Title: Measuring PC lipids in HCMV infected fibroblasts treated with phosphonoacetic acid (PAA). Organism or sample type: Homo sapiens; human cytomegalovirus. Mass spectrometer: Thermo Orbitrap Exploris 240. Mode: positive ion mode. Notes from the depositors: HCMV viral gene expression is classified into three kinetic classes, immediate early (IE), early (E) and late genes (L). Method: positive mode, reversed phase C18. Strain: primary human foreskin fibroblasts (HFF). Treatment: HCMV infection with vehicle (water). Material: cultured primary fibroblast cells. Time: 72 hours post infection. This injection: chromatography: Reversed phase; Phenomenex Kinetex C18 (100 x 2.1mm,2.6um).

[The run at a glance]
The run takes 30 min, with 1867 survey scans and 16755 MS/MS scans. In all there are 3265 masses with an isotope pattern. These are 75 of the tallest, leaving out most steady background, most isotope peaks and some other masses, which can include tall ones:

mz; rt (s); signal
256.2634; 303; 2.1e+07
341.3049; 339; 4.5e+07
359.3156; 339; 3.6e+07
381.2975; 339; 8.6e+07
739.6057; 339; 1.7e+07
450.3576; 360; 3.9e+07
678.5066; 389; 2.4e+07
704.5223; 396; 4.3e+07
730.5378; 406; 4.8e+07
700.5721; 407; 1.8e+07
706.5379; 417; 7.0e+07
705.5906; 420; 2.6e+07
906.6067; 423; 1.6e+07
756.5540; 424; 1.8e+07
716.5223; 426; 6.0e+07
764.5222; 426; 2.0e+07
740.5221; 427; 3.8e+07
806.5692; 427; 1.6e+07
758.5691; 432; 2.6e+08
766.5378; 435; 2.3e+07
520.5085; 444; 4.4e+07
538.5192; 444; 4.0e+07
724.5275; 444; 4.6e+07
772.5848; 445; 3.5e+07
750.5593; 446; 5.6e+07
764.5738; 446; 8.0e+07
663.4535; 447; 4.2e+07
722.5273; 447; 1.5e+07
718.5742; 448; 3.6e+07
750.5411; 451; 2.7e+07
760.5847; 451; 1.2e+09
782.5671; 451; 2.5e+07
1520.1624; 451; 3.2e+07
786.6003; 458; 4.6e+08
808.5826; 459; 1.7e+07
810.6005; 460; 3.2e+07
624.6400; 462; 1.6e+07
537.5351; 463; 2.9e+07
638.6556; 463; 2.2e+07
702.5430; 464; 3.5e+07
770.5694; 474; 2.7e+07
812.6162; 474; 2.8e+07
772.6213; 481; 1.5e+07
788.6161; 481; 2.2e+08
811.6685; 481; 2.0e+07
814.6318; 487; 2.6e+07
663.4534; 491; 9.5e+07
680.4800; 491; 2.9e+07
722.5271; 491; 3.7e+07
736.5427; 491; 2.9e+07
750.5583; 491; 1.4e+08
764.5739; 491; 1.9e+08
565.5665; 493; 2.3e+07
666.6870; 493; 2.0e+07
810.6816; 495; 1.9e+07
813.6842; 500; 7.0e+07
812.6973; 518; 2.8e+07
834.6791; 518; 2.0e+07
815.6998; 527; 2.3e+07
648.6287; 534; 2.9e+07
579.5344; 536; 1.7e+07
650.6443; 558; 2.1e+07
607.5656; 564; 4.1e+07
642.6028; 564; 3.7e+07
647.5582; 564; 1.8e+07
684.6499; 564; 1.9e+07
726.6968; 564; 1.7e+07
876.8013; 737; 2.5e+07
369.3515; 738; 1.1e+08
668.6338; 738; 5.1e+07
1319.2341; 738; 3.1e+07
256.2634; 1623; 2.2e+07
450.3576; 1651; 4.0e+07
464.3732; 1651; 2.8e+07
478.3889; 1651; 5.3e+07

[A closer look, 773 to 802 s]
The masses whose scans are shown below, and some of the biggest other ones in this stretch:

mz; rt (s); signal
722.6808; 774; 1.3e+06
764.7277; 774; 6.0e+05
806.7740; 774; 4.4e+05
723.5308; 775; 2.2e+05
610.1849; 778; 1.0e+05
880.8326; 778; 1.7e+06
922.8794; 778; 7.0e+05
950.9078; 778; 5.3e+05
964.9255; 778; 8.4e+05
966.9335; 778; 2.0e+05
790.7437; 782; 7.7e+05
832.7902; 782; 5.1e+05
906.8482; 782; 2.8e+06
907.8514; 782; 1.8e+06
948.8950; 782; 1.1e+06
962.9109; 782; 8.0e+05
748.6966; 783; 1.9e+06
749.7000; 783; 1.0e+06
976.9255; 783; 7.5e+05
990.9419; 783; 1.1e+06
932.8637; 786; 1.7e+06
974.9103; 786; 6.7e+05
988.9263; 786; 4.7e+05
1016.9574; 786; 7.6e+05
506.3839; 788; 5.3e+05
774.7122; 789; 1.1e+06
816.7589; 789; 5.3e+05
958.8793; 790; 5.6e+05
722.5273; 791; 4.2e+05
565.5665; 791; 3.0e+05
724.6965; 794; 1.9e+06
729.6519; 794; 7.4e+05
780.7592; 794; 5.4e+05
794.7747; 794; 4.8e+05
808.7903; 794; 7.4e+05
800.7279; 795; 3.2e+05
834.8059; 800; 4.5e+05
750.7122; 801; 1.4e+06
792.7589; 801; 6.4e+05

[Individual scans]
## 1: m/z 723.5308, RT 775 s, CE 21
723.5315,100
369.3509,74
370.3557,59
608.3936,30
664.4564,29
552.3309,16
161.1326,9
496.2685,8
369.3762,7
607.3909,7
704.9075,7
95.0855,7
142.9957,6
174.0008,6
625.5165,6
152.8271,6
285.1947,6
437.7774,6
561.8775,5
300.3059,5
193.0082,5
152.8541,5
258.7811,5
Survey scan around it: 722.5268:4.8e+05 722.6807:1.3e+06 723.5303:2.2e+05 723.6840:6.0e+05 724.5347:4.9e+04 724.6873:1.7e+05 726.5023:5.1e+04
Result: Losses from the precursor: C3H9N to 664.4564. No confident formula. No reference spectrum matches. The spectrum may be mixed.

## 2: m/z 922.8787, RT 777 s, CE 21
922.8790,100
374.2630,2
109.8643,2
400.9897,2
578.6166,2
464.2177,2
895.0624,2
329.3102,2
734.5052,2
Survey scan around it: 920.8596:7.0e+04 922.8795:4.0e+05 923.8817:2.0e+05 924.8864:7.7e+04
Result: Ion formula probably C58H116NO6+. This scan alone may not settle the call.

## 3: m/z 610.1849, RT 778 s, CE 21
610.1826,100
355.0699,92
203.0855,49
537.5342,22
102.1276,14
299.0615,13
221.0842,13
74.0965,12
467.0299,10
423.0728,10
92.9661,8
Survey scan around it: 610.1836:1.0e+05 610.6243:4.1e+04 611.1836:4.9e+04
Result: No confident formula. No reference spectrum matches.

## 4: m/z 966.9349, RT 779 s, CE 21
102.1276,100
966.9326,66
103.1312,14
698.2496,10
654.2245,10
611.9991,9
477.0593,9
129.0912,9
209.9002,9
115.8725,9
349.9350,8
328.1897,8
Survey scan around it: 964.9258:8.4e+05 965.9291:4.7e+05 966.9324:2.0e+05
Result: No confident formula. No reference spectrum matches.

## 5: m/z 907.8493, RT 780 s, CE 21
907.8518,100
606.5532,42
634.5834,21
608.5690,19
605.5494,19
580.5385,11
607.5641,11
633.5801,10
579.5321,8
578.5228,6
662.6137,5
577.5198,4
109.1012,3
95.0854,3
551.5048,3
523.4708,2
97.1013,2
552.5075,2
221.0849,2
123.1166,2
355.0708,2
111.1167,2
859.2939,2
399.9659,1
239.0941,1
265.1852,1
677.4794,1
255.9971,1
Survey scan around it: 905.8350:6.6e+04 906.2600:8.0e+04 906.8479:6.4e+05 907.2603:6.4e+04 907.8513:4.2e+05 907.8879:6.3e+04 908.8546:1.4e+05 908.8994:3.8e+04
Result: Composition C57H112NO6+; not identified further. The selected precursor is its M+1 isotope peak.

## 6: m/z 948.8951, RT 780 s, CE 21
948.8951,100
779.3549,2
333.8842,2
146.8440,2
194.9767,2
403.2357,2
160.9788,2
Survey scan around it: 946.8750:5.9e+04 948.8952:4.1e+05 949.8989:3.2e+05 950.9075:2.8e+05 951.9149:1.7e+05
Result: Composition C60H118NO6+; not identified further. This scan alone may not settle the call.

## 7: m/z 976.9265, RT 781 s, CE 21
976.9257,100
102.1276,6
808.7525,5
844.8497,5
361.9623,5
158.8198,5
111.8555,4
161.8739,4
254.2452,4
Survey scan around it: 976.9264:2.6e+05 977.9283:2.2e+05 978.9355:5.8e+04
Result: Ion formula probably C62H122NO6+.

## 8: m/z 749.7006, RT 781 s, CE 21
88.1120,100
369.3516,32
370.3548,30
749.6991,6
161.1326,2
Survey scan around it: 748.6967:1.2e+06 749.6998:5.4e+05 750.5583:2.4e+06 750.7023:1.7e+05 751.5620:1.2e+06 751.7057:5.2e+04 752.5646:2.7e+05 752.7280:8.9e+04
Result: Composition C51H90NO2+; not identified further. Likely class: Steroids and steroid derivatives. The selected precursor is its M+1 isotope peak.

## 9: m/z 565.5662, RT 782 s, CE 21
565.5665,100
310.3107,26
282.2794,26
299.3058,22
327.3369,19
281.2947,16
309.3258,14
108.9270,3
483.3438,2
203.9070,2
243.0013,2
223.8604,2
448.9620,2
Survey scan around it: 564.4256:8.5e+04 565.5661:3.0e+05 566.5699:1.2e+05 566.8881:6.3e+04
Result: Likely N-[2-(hexadecanoylamino)ethyl]octadecanamide, CCCCCCCCCCCCCCCCCC(=O)NCCNC(=O)CCCCCCCCCCCCCCC or a close isomer (C36H72N2O2, [M+H]+).
Peak assignments:
281.2947: C18H37N2+
282.2794: C18H36NO+
299.3058: C18H39N2O+
309.3258: C20H41N2+
310.3107: C20H40NO+
327.3369: C20H43N2O+
565.5665: C36H73N2O2+ (precursor)

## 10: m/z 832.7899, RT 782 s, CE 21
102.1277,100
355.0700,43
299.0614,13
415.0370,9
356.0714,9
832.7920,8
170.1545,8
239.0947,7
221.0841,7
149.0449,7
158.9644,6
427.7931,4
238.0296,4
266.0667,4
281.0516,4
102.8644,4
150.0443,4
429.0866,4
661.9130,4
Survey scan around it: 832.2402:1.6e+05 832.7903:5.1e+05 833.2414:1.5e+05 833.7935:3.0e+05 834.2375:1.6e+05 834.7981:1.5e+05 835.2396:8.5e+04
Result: Reads as siloxane background ion.

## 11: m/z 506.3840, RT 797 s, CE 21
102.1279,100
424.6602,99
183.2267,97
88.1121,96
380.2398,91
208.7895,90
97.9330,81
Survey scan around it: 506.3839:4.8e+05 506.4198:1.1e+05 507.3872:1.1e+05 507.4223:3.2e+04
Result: Ion formula probably C30H52NO5+. Some main peaks are unassigned, so the spectrum may be mixed.

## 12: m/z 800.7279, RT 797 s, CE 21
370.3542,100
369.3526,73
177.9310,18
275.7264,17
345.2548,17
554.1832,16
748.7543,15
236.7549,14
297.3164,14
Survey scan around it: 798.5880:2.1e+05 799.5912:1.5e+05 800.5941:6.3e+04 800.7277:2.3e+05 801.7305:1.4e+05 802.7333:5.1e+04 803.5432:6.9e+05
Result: Ion formula probably C55H94NO2+. Some main peaks are unassigned, so the spectrum may be mixed.

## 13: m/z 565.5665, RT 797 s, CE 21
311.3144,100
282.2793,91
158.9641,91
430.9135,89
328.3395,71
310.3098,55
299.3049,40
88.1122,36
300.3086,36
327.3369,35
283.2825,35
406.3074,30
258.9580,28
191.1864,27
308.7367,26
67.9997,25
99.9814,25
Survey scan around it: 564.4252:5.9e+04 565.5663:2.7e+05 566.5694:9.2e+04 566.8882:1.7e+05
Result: Composition C36H73N2O2+; not identified further. Some main peaks are unassigned, so the spectrum may be mixed.

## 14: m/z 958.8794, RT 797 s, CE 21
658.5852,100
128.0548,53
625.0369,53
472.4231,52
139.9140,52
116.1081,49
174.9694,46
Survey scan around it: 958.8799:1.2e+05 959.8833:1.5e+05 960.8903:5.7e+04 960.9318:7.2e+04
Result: Ion formula probably C61H116NO6+.

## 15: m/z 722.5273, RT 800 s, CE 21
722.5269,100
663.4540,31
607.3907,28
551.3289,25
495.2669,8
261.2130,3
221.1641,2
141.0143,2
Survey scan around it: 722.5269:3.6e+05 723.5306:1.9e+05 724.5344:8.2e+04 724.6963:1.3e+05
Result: Losses from the precursor: C3H9N to 663.4540. No confident formula. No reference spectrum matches.

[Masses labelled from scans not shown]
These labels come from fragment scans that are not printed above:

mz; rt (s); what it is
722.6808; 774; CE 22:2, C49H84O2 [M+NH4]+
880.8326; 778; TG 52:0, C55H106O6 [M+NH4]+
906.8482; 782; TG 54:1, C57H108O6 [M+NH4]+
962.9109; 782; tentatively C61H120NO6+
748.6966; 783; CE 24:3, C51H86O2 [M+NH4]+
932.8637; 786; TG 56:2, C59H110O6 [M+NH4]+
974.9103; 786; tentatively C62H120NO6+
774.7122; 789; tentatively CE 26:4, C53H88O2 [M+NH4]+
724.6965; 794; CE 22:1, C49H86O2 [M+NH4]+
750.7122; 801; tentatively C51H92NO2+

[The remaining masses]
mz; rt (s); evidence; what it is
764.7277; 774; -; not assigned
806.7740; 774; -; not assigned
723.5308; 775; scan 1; not assigned
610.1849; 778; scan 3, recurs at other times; not assigned (perhaps background, or a peak's tail)
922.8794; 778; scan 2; tentatively C58H116NO6+
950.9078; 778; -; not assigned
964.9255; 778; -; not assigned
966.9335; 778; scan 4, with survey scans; probably an isotope peak of 964.9255
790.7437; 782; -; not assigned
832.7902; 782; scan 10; probably a siloxane background ion
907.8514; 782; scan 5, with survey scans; probably an isotope peak of 906.8482
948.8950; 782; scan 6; probably C60H118NO6+
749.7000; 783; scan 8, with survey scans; probably an isotope peak of 748.6966
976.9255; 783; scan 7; tentatively C62H122NO6+
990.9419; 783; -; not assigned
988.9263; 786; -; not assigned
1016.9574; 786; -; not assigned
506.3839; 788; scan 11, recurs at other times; tentatively C30H52NO5+ (the spectrum may be mixed) (perhaps background, or a peak's tail)
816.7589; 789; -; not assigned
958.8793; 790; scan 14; tentatively C61H116NO6+
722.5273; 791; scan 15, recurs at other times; not assigned (perhaps background, or a peak's tail)
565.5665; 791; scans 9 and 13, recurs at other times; likely N-[2-(hexadecanoylamino)ethyl]octadecanamide or an isomer, C36H72N2O2 [M+H]+, usually a lab contaminant (perhaps background, or a peak's tail)
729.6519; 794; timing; probably [M+Na]+ of the molecule that gives 724.6965 (CE 22:1)
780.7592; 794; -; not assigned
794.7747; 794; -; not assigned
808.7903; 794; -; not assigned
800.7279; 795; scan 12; tentatively C55H94NO2+ (the spectrum may be mixed)
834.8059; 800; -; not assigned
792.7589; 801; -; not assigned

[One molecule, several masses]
- At 794 s, 2 masses probably come from one molecule, CE 22:1 (C49H86O2): 724.6965 [M+NH4]+ and 729.6519 [M+Na]+.